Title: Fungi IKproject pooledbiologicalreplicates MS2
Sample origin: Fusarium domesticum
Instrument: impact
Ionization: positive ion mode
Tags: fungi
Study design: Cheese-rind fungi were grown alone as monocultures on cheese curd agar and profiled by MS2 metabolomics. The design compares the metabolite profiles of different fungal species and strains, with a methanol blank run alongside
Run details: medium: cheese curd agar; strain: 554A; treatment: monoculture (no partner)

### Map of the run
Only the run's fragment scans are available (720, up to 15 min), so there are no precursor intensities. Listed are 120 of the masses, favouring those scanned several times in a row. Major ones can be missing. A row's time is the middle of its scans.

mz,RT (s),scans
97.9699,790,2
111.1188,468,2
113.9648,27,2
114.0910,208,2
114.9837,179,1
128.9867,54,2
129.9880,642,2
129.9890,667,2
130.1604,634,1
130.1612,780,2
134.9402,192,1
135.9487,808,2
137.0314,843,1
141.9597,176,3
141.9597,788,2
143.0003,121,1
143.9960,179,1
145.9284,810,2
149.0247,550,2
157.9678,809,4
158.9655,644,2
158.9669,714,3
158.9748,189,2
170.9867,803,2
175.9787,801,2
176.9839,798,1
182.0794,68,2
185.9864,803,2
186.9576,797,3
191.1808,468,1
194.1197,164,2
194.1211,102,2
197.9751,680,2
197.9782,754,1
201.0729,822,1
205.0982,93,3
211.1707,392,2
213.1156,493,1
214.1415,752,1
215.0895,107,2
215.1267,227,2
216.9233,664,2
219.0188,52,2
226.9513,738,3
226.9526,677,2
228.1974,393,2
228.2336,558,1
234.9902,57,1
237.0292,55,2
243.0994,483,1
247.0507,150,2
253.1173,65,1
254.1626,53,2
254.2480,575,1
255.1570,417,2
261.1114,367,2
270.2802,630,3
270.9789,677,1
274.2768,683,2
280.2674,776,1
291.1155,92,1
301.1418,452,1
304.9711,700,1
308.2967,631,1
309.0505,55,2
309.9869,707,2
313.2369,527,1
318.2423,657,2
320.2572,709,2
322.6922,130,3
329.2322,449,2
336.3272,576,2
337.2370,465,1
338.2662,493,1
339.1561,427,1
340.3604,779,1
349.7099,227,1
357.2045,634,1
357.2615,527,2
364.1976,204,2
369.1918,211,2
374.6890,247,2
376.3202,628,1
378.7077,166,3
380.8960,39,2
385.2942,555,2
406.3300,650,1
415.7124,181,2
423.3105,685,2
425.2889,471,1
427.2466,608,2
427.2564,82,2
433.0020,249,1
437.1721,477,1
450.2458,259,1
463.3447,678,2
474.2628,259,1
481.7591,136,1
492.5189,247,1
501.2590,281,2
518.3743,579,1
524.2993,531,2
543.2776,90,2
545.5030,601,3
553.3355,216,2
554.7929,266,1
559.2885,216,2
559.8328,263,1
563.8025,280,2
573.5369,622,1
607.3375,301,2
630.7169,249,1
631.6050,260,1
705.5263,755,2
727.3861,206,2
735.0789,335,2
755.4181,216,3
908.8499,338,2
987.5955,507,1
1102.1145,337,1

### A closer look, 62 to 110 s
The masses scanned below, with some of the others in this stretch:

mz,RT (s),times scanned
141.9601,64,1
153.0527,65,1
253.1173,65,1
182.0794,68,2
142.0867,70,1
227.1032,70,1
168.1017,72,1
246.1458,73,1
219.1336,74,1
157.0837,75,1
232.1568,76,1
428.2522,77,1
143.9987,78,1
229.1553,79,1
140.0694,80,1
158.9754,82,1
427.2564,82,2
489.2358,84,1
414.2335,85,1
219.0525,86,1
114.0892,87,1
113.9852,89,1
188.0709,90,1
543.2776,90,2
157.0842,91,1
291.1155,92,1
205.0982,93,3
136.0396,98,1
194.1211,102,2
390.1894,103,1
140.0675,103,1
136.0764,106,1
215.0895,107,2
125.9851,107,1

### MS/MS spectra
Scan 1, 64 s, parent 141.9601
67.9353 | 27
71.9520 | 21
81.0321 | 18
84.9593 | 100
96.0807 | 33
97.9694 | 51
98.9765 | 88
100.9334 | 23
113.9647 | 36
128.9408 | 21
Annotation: Mass differences fit CO to 113.9647, CO2 to 97.9694. No formula scored well. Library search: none.

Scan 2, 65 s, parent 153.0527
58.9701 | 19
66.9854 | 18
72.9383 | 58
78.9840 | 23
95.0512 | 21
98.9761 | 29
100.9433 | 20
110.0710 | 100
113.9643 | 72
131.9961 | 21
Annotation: No formula scored well. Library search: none.

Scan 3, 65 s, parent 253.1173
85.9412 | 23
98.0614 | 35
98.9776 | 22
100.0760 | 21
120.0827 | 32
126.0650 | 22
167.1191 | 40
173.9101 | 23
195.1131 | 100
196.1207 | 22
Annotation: Fragments with one fitting formula: 98.0614 C5H8NO+. Formula candidates: C12H17N2O4+ 0.10. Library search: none.

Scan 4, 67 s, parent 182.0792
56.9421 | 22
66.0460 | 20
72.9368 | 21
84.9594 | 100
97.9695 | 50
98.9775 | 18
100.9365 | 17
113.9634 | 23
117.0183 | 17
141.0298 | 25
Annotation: No formula scored well. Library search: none.

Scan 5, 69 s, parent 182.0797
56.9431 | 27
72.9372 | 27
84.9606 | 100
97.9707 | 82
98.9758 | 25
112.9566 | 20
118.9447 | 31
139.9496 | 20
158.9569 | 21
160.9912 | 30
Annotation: No formula scored well. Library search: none.

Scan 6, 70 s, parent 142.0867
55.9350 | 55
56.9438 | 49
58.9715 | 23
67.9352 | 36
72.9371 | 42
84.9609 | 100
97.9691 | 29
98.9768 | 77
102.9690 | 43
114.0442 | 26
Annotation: Best ion formula, uncertain: C7H12NO2+. Much of the strong signal is not assigned to this ion.

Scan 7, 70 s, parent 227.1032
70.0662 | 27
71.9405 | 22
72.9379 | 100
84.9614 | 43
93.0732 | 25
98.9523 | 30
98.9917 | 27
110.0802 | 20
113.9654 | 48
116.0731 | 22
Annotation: Best ion formula, uncertain: C10H15N2O4+. This spectrum alone may not be enough to confirm it. Much of the strong signal is not assigned to this ion.

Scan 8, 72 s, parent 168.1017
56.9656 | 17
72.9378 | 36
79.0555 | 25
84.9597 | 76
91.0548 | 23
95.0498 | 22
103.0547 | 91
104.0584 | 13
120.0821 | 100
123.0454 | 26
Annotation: Mass differences fit C2H7N to 123.0454. C9H14NO2+; most likely C9H13NO2 as [M+H]+. No structure assigned. (p = 0.90)

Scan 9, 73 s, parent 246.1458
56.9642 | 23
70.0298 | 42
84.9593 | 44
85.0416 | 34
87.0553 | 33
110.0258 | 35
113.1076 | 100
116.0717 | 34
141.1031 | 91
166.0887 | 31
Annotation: Fragments with one fitting formula: 116.0717 C5H10NO2+, 113.1076 C6H13N2+, 87.0553 C3H7N2O+, 70.0298 C3H4NO+. No formula scored well. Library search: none.

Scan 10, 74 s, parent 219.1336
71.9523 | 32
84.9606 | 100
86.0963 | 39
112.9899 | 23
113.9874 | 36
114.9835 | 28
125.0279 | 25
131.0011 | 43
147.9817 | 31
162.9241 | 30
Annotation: Best ion formula, uncertain: C9H19N2O4+. This spectrum alone may not be enough to confirm it. Much of the strong signal is not assigned to this ion.

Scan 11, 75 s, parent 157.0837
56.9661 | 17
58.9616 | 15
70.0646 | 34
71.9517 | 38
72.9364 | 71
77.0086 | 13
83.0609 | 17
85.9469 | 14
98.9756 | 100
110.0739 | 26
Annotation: Fragments with one fitting formula: 83.0609 C4H7N2+. No formula scored well. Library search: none.

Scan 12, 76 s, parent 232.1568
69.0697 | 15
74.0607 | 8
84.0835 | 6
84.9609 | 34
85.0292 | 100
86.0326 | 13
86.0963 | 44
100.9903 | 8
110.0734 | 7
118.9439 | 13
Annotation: Fragments with one fitting formula: 86.0963 C5H12N+, 85.0292 C4H5O2+, 74.0607 C3H8NO+, 69.0697 C5H9+. Often a marker: 86.0963 (leucine or isoleucine immonium); isomers are possible. No formula scored well. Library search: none.

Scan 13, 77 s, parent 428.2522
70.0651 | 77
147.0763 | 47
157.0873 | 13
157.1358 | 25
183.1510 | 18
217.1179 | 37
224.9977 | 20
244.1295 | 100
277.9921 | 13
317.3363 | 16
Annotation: Fragments with one fitting formula: 157.0873 C8H13O3+, 147.0763 C5H11N2O3+, 70.0651 C4H8N+. Often a marker: 70.0651 (proline immonium); isomers are possible. No formula scored well. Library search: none.

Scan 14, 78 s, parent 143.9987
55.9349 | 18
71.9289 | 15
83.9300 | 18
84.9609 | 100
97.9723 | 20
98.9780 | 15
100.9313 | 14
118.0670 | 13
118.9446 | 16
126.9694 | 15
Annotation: Mass differences fit CH3NO to 98.9780. No formula scored well. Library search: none.

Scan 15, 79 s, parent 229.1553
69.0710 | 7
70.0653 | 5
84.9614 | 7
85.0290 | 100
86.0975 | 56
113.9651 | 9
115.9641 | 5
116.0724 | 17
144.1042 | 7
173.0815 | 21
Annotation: Ion formula C11H21N2O3+; adduct and structure open. This scan alone may not settle the call. (p = 0.96)

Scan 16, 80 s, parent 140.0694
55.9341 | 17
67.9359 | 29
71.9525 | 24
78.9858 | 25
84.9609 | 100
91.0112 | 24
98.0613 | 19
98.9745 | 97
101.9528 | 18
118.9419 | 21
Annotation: Fragments with one fitting formula: 98.0613 C5H8NO+. No formula scored well. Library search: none.

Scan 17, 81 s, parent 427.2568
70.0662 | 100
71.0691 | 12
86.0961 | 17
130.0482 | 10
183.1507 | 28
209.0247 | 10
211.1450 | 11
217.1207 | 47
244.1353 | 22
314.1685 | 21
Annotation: Assigned product ions: 217.1207 C9H17N2O4+, 211.1450 C11H19N2O2+, 183.1507 C10H19N2O+, 86.0961 C5H12N+, 70.0662 C4H8N+. Best ion formula, uncertain: C20H35N4O6+. (p = 0.58)

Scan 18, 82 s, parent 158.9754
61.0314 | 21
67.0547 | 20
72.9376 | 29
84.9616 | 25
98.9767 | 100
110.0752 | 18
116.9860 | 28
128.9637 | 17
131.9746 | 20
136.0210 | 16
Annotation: No formula scored well. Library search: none.

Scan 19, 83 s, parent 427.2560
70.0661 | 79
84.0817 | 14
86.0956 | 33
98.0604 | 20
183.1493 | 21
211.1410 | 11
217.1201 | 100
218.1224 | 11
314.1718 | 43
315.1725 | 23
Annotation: Fragment formulas: 314.1718 C14H24N3O5+, 217.1201 C9H17N2O4+, 70.0661 C4H8N+. Best ion formula, uncertain: C20H35N4O6+. (p = 0.68).
Chance of each structure for C20H34N4O6 [M+H]+: CCC(C)C(N)C(=O)N1CCCC1C(=O)N1CCCC1C(=O)NC(C(=O)O)C(C)O (in silico) 0.08; CC(C)CC(N)C(=O)N1CCCC1C(=O)N1CCCC1C(=O)NC(C(=O)O)C(C)O (in silico) 0.03; none of these 0.89

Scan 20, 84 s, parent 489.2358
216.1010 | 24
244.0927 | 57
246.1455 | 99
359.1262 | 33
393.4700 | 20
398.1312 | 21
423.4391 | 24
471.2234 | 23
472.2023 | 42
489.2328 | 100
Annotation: No formula scored well. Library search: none.

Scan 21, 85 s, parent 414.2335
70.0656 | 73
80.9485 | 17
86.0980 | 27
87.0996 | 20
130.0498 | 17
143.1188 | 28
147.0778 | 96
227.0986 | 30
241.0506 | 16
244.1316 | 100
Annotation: Fragments with one fitting formula: 86.0980 C5H12N+, 70.0656 C4H8N+. Often a marker: 86.0980 (leucine or isoleucine immonium), 70.0656 (proline immonium); isomers are possible. No formula scored well. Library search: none.

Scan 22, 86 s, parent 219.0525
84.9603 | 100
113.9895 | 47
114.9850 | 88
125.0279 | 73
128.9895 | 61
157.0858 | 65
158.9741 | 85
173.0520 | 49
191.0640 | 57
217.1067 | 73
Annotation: No formula scored well. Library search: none.

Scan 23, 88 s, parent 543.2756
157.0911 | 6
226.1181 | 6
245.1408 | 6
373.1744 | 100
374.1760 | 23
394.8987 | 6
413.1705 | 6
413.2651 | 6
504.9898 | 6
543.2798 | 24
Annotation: C23H39N6O9+; most likely C23H38N6O9 as [M+H]+. No structure assigned. This scan alone may not settle the call. (p = 0.88).
Chance of each structure for C23H38N6O9 [M+H]+: CCC(C)C(NC(=O)CN)C(=O)N1CCCC1C(=O)NC(CCC(N)=O)C(=O)NC(CCC(=O)O)C(=O)O (in silico) 0.10; CC(C)CC(NC(=O)CN)C(=O)N1CCCC1C(=O)NC(CCC(N)=O)C(=O)NC(CCC(=O)O)C(=O)O (in silico) 0.08; none of these 0.82

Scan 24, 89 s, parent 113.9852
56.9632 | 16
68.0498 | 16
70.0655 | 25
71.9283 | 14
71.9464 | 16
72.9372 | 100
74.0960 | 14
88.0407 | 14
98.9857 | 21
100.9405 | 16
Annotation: No formula scored well. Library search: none.

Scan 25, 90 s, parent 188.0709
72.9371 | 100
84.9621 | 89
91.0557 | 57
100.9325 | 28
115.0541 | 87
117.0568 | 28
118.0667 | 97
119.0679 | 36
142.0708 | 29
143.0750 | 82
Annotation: Ion formula C11H10NO2+; adduct and structure open. Much of the strong signal is not assigned to this ion.

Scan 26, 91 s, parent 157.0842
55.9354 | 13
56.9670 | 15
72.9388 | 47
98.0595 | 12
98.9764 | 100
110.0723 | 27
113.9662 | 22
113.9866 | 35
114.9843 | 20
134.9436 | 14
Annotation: No formula scored well. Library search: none.

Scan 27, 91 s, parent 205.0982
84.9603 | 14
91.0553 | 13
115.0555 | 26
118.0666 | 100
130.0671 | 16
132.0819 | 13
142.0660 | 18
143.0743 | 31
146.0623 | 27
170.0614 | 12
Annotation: C11H12N2O2, [M+H]+: Tryptophan or an isomer (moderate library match). NC(Cc1c[nH]c2ccccc12)C(=O)O

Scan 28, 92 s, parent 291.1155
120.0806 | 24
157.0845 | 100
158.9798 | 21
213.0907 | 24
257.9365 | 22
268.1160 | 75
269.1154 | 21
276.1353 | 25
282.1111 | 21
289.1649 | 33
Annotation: No formula scored well. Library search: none.

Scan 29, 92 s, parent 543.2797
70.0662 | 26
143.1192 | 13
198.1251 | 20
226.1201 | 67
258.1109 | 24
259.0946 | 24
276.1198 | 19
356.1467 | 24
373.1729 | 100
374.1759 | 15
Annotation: Peaks explained: 373.1729 C15H25N4O7+, 356.1467 C15H22N3O7+, 276.1198 C10H18N3O6+, 226.1201 C10H16N3O3+, 198.1251 C9H16N3O2+, 70.0662 C4H8N+. C23H39N6O9+; most likely C23H38N6O9 as [M+H]+. No structure assigned. (p = 0.96).
Chance of each structure for C23H38N6O9 [M+H]+: CCC(C)C(NC(=O)CN)C(=O)N1CCCC1C(=O)NC(CCC(N)=O)C(=O)NC(CCC(=O)O)C(=O)O (in silico) 0.12; CC(C)CC(NC(=O)CN)C(=O)N1CCCC1C(=O)NC(CCC(N)=O)C(=O)NC(CCC(=O)O)C(=O)O (in silico) 0.09; none of these 0.79

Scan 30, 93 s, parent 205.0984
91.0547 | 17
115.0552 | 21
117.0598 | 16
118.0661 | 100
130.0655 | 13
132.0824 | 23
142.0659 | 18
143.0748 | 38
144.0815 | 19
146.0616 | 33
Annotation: Fragments: 146.0616 C9H8NO+, 118.0661 C8H8N+. [M+H]+ of C11H12N2O2; best candidate, uncertain: Tryptophan, NC(Cc1c[nH]c2ccccc12)C(=O)O. (p = 0.69).
Chance of each structure for C11H12N2O2 [M+H]+: Tryptophan, NC(Cc1c[nH]c2ccccc12)C(=O)O 0.69; none of these 0.31

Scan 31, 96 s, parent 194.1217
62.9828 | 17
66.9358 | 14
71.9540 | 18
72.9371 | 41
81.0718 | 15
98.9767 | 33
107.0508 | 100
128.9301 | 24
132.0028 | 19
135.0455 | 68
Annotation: No formula scored well. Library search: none.

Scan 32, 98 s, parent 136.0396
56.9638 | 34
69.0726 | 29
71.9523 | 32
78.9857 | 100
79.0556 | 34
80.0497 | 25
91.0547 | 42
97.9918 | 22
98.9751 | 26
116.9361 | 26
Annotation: Best ion formula, uncertain: C7H6NO2+. Much of the strong signal is not assigned to this ion.

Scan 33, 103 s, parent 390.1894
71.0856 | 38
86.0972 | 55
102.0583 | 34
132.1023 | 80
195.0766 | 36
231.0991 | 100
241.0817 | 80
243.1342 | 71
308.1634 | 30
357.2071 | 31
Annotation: Fragments with one fitting formula: 86.0972 C5H12N+, 71.0856 C5H11+. Often a marker: 86.0972 (leucine or isoleucine immonium); isomers are possible. No formula scored well. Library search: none.

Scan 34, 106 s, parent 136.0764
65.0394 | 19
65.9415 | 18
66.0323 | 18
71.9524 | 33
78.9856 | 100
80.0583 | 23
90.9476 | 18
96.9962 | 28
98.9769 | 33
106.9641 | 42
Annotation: Best ion formula, uncertain: C8H10NO+. Much of the strong signal is not assigned to this ion.

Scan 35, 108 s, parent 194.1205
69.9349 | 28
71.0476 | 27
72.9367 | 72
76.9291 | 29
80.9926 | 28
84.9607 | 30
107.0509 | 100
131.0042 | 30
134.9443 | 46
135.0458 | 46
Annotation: No formula scored well. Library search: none.

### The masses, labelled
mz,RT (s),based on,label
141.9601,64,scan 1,unlabelled
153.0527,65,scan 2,unlabelled
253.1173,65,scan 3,unlabelled
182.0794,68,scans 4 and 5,unlabelled
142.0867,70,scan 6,tentatively C7H12NO2+ (the spectrum may be mixed)
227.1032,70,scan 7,tentatively C10H15N2O4+ (the spectrum may be mixed)
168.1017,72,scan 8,probably C9H13NO2 [M+H]+
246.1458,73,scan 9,unlabelled
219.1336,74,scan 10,tentatively C9H19N2O4+ (the spectrum may be mixed)
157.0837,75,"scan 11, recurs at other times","unlabelled (perhaps background, or a peak's tail)"
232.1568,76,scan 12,unlabelled
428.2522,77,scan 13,unlabelled
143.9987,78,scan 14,unlabelled
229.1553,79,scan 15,probably C11H21N2O3+
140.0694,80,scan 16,unlabelled
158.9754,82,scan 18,unlabelled
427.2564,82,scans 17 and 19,tentatively C20H35N4O6+
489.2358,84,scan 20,unlabelled
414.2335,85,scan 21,unlabelled
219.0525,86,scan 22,unlabelled
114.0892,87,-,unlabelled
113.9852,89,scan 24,unlabelled
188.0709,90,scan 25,probably C11H10NO2+ (the spectrum may be mixed)
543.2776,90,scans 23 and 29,probably C23H38N6O9 [M+H]+
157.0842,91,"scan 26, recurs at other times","unlabelled (perhaps background, or a peak's tail)"
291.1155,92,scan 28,unlabelled
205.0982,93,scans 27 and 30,"tentatively Tryptophan or an isomer, C11H12N2O2 [M+H]+"
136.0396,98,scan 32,tentatively C7H6NO2+ (the spectrum may be mixed)
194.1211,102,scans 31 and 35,unlabelled
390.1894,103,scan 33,unlabelled
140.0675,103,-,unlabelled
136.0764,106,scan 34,tentatively C8H10NO+ (the spectrum may be mixed)
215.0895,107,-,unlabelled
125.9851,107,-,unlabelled